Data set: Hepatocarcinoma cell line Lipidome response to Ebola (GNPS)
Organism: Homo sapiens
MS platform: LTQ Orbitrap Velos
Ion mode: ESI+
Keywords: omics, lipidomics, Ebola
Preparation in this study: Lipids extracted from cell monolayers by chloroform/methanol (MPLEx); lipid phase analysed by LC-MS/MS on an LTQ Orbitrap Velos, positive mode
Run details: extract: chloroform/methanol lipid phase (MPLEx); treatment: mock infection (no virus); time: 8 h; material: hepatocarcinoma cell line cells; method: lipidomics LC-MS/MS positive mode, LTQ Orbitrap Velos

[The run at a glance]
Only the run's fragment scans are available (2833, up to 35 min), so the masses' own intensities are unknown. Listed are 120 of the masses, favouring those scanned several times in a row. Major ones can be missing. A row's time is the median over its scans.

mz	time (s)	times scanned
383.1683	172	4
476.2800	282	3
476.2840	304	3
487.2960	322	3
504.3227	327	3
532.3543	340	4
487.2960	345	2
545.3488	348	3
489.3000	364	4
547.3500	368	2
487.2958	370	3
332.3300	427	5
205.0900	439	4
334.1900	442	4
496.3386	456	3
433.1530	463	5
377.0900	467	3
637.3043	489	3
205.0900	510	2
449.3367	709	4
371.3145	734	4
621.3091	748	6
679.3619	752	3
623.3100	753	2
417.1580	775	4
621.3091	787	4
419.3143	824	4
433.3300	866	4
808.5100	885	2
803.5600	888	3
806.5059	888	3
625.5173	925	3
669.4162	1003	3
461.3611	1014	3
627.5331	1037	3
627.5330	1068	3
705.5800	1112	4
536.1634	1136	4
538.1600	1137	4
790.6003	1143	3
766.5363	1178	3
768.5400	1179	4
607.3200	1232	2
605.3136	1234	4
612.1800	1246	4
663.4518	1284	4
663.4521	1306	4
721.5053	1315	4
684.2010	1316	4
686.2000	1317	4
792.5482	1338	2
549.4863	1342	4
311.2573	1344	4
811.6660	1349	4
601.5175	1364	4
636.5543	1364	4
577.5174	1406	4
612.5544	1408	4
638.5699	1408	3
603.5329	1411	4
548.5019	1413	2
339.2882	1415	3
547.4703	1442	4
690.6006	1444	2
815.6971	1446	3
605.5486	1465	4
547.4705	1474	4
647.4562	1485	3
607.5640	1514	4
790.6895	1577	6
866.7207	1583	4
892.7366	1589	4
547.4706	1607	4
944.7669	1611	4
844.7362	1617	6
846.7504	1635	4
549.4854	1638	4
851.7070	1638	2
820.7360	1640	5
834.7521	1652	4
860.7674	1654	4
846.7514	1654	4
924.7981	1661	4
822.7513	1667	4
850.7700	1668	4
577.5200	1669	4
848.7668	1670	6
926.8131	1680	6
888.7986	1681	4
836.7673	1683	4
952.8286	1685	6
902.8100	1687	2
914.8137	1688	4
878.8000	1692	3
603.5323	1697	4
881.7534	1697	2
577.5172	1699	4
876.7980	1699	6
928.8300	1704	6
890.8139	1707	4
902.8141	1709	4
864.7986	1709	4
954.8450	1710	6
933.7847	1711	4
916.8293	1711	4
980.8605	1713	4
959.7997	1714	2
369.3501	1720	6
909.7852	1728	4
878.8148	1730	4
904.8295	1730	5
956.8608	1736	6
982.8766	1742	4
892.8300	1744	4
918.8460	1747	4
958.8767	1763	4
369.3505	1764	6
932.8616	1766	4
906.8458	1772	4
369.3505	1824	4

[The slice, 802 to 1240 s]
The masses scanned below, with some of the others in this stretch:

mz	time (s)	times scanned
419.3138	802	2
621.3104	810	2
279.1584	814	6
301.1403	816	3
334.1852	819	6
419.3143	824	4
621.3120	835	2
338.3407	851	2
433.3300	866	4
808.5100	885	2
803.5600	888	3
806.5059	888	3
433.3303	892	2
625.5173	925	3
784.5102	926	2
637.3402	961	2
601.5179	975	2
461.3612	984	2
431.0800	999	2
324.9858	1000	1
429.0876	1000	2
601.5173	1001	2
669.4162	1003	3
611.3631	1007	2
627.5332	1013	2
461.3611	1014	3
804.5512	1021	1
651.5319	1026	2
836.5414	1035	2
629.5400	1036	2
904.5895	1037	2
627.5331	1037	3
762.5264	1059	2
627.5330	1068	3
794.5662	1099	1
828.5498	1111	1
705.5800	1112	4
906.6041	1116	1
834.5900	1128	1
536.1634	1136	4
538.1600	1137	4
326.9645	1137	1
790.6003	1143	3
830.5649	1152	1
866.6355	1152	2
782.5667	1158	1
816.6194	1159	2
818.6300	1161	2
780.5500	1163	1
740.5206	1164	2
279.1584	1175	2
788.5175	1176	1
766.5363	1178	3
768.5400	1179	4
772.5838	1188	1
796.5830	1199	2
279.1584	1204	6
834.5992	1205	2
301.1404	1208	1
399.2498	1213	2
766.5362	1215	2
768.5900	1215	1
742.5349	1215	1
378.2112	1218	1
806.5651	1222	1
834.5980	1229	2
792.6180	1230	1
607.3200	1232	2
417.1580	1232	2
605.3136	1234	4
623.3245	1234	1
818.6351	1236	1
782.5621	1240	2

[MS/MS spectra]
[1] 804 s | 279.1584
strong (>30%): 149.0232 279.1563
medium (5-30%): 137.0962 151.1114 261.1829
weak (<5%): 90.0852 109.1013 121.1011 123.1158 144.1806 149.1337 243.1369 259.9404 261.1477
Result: Ion C16H23O4+, likely [M+H]+ of C16H22O4; structure open. Class: Benzene and substituted derivatives.
Fragment ions:
  m/z 109.1013 C8H13+
  m/z 121.1011 C9H13+
  m/z 137.0962 C9H13O+
  m/z 149.0232 C8H5O3+
  m/z 151.1114 C10H15O+
  m/z 279.1563 C16H23O4+ (precursor)

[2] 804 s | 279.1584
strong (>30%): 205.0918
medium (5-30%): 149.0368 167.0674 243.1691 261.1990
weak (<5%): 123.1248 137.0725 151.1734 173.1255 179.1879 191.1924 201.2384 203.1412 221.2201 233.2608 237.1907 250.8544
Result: Ion formula C16H23O4+; adduct and structure open. A better scan would help confirm this. Some main peaks are unassigned, so the spectrum may be mixed.

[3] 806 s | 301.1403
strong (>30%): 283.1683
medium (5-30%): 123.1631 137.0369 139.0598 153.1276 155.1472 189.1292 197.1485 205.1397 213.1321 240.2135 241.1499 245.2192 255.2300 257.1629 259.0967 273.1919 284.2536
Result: Ion formula probably C16H22NaO4+. A better scan would help confirm this.

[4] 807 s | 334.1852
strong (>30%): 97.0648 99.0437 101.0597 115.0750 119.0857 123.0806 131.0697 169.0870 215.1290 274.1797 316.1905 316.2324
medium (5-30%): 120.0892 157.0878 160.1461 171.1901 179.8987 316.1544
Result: Tentative formulas, best first: C15H28NO7+ 0.47. Small ions: 123.0806 C8H11O+, 119.0857 C9H11+, 115.0750 C6H11O2+, 101.0597 C5H9O2+, 99.0437 C5H7O2+, 97.0648 C6H9O+.

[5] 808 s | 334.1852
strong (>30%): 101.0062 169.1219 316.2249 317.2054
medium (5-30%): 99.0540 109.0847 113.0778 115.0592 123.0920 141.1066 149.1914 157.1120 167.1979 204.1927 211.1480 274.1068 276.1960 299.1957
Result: Small ions: 169.1219 C10H17O2+, 123.0920 C7H11N2+.

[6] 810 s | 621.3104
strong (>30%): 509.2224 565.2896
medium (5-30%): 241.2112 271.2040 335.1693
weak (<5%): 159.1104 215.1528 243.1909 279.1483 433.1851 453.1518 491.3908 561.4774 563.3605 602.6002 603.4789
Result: Ion formula C33H51O7P2+; adduct and structure open. A better scan would help confirm this.

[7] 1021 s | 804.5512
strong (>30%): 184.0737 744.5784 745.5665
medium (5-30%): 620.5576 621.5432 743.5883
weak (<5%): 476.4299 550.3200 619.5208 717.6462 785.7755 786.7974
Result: PC 38:7, C46H78NO8P, [M+H]+; phosphatidylcholine by its class-specific fragments.
Fragment ions:
  m/z 184.0737 C5H15NO4P+
  m/z 621.5432 C39H73O5+

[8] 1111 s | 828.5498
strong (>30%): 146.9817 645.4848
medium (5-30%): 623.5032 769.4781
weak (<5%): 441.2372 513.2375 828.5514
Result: Ion C46H80NNaO8P+, likely [M+Na]+ of C46H80NO8P; structure open. Class: Glycerophospholipids.
Fragment ions:
  m/z 146.9817 C2H5NaO4P+
  m/z 513.2375 C27H39NaO6P+
  m/z 623.5032 C41H67O4+
  m/z 769.4781 C43H71NaO8P+ loss of C3H9N
  m/z 828.5514 C46H80NNaO8P+ (precursor)

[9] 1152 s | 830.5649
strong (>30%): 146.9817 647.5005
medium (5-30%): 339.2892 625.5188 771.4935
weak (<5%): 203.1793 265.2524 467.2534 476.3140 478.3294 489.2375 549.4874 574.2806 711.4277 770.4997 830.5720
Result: Ion C46H82NNaO8P+, likely [M+Na]+ of C46H82NO8P; structure open. Class: Glycerophospholipids.
Fragment ions:
  m/z 146.9817 C2H5NaO4P+
  m/z 339.2892 C21H39O3+
  m/z 489.2375 C25H39NaO6P+
  m/z 625.5188 C41H69O4+
  m/z 771.4935 C43H73NaO8P+ loss of C3H9N
  m/z 830.5720 C46H82NNaO8P+ (precursor)

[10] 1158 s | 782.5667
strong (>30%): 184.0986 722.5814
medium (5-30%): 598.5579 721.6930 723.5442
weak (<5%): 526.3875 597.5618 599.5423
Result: Ion formula C44H81NO8P+; adduct and structure open. A better scan would help confirm this.

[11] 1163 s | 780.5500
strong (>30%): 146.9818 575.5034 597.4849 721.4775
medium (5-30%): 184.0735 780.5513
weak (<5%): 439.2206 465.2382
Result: Ion C42H80NNaO8P+, likely [M+Na]+ of C42H80NO8P; structure open. Class: Glycerophospholipids.
Fragment ions:
  m/z 146.9818 C2H5NaO4P+
  m/z 575.5034 C37H67O4+
  m/z 721.4775 C39H71NaO8P+ loss of C3H9N
  m/z 780.5513 C42H80NNaO8P+ (precursor)

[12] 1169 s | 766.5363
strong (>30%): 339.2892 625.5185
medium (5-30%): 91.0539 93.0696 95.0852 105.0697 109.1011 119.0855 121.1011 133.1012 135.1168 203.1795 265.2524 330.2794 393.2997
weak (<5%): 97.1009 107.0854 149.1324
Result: PE 38:5, C43H76NO8P, [M+H]+; phosphatidylethanolamine by its class-specific fragments.
Fragment ions:
  m/z 91.0539 C7H7+
  m/z 93.0696 C7H9+
  m/z 95.0852 C7H11+
  m/z 97.1009 C7H13+
  m/z 105.0697 C8H9+
  m/z 107.0854 C8H11+
  m/z 109.1011 C8H13+
  m/z 119.0855 C9H11+
  m/z 121.1011 C9H13+
  m/z 133.1012 C10H13+
  m/z 135.1168 C10H15+
  m/z 149.1324 C11H17+
  m/z 203.1795 C15H23+
  m/z 265.2524 C18H33O+
  m/z 330.2794 C22H36NO+
  m/z 339.2892 C21H39O3+
  m/z 393.2997 C24H41O4+
  m/z 625.5185 C41H69O4+

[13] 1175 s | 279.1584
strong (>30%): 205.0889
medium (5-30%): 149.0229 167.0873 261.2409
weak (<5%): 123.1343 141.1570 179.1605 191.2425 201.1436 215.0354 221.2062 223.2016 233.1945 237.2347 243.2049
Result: Ion formula probably C16H23O4+. Some main peaks are unassigned, so the spectrum may be mixed.

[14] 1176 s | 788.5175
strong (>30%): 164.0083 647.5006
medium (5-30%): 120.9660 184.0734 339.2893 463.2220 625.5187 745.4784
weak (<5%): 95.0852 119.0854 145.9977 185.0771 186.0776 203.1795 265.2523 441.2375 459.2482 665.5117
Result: Comes out with scan 12, and together they fit one molecule, C43H76NO8P, as [M+H]+ there and [M+Na]+ here. The ion is then C43H76NNaO8P+.
Fragment ions:
  m/z 164.0083 C2H8NNaO4P+
  m/z 339.2893 C21H39O3+
  m/z 463.2220 C23H37NaO6P+
  m/z 625.5187 C41H69O4+
  m/z 745.4784 C41H71NaO8P+ loss of C2H5N

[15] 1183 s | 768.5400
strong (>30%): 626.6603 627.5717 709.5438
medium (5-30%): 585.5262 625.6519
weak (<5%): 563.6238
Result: Ion formula probably C43H77NO8P+. What was isolated is the M+2 isotope of that ion.

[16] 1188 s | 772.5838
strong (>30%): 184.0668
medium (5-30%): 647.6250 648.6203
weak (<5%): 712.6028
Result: Ion formula probably C43H83NO8P+. A better scan would help confirm this. Some main peaks are unassigned, so the spectrum may be mixed.

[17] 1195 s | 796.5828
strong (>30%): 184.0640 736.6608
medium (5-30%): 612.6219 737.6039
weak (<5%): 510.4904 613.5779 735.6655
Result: Ion formula probably C45H83NO8P+. Class: Glycerophospholipids.

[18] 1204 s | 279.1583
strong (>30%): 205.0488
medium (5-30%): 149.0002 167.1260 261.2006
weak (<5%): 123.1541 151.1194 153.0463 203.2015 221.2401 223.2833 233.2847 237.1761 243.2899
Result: Ion formula C16H23O4+; adduct and structure open. A better scan would help confirm this. Some main peaks are unassigned, so the spectrum may be mixed.

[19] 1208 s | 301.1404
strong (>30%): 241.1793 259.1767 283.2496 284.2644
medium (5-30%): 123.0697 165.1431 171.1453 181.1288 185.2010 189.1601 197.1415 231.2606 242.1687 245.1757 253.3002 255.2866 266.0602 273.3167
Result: Ion formula C16H22NaO4+; adduct and structure open. Another ion of the same compound would help confirm this.

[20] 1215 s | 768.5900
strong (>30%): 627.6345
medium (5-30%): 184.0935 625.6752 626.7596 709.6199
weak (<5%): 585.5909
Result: Ion formula probably C44H83NO7P+. A better scan would help confirm this.

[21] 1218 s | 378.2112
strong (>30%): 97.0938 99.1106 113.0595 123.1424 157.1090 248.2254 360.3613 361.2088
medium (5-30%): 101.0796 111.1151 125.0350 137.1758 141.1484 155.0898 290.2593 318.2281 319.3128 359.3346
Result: Small ions: 125.0350 C5H5N2O2+, 113.0595 C6H9O2+.

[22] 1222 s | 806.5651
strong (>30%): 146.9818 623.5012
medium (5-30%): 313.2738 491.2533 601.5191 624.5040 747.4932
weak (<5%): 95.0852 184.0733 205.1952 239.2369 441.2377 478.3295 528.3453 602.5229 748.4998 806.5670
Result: Ion formula probably C44H82NNaO8P+. Class: Glycerophospholipids.
Fragment ions:
  m/z 146.9818 C2H5NaO4P+
  m/z 313.2738 C19H37O3+
  m/z 491.2533 C25H41NaO6P+
  m/z 601.5191 C39H69O4+
  m/z 747.4932 C41H73NaO8P+ loss of C3H9N
  m/z 806.5670 C44H82NNaO8P+ (precursor)

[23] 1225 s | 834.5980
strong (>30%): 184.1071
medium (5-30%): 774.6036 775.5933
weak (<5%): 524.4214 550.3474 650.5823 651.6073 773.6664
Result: Ion formula probably C48H85NO8P+. A better scan would help confirm this. Some main peaks are unassigned, so the spectrum may be mixed.

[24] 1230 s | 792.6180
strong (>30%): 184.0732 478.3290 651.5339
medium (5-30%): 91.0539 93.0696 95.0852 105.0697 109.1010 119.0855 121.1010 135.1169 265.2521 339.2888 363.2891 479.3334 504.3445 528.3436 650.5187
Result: Small ions: 135.1169 C10H15+, 121.1010 C9H13+, 119.0855 C9H11+, 109.1010 C8H13+, 105.0697 C8H9+, 95.0852 C7H11+, 93.0696 C7H9+, 91.0539 C7H7+.

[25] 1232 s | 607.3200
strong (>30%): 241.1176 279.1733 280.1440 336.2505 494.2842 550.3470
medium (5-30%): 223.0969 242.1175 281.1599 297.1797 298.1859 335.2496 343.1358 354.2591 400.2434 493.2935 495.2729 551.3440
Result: Ion formula probably C33H51O6P2+. What was isolated is the M+2 isotope of that ion.

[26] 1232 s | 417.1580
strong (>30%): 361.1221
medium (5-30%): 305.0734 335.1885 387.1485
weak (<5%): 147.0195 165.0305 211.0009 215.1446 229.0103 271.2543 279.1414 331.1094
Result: Ion formula probably C22H26ClN2O4+. A better scan would help confirm this.

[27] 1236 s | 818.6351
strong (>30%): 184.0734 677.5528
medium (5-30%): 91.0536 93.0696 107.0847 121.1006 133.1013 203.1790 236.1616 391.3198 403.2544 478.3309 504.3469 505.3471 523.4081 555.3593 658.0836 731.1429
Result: Small ions: 133.1013 C10H13+, 121.1006 C9H13+, 93.0696 C7H9+, 91.0536 C7H7+.

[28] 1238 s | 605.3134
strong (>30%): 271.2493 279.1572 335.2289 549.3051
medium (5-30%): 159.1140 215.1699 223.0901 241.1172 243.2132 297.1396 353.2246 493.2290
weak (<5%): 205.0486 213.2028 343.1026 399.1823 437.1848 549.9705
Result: Ion formula C33H51O6P2+; adduct and structure open. A better scan would help confirm this.

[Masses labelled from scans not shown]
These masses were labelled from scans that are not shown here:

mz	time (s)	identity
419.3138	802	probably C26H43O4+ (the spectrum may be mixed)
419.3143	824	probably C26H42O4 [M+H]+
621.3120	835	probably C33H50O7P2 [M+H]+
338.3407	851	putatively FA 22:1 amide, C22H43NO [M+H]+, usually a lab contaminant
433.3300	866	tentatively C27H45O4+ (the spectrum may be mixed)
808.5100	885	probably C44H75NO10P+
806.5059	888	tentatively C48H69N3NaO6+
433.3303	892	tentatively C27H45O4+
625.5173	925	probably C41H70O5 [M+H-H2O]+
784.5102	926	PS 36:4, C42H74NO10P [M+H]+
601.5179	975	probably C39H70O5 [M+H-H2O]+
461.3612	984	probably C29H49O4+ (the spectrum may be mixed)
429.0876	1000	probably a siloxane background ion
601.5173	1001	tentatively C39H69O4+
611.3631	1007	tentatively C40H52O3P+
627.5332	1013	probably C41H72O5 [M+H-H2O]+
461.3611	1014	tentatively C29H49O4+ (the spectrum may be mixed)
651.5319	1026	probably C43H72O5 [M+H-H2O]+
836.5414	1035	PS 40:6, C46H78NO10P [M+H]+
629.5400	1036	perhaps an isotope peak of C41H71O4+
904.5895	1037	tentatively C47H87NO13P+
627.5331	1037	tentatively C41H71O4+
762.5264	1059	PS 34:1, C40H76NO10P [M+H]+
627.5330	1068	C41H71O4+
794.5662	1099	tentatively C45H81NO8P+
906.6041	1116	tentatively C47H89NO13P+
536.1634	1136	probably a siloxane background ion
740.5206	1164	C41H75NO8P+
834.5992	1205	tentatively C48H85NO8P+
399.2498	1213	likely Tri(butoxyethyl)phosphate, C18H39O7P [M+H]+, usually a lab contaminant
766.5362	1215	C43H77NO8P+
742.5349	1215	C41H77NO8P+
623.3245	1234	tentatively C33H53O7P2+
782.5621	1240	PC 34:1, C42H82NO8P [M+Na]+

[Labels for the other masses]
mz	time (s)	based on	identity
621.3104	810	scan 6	probably C33H51O7P2+
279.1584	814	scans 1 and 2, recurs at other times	probably C16H22O4 [M+H]+ (perhaps background, or a peak's tail)
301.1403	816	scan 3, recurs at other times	tentatively C16H22NaO4+ (perhaps background, or a peak's tail)
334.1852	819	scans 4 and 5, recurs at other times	unlabelled (perhaps background, or a peak's tail)
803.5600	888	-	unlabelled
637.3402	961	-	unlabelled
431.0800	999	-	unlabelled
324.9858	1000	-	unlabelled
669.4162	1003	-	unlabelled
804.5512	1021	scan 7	PC 38:7, C46H78NO8P [M+H]+
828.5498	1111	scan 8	probably C46H80NO8P [M+Na]+
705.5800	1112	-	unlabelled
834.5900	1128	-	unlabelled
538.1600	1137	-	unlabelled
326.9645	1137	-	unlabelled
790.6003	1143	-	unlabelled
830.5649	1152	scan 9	probably C46H82NO8P [M+Na]+
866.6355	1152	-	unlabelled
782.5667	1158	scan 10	probably C44H81NO8P+
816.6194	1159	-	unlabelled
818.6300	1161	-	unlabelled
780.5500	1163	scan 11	probably C42H80NO8P [M+Na]+
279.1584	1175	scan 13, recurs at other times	tentatively C16H23O4+ (the spectrum may be mixed) (perhaps background, or a peak's tail)
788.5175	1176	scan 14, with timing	probably [M+Na]+ of the molecule that gives 766.5363 (PE 38:5)
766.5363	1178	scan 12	PE 38:5, C43H76NO8P [M+H]+
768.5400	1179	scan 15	perhaps an isotope peak of C43H77NO8P+
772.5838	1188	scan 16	tentatively C43H83NO8P+ (the spectrum may be mixed)
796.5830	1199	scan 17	tentatively C45H83NO8P+
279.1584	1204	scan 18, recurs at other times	probably C16H23O4+ (the spectrum may be mixed) (perhaps background, or a peak's tail)
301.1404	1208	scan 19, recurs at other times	probably C16H22NaO4+ (perhaps background, or a peak's tail)
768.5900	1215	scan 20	tentatively C44H83NO7P+
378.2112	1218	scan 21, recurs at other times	unlabelled (perhaps background, or a peak's tail)
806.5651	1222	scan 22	tentatively C44H82NNaO8P+
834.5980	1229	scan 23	tentatively C48H85NO8P+ (the spectrum may be mixed)
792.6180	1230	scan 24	unlabelled
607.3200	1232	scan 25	perhaps an isotope peak of C33H51O6P2+
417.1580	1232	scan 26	tentatively C22H26ClN2O4+
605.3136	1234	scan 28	probably C33H51O6P2+
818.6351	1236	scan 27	unlabelled

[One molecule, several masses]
- At 1178 s, 2 masses probably come from one molecule, PE 38:5 (C43H76NO8P): 766.5363 [M+H]+ and 788.5175 [M+Na]+.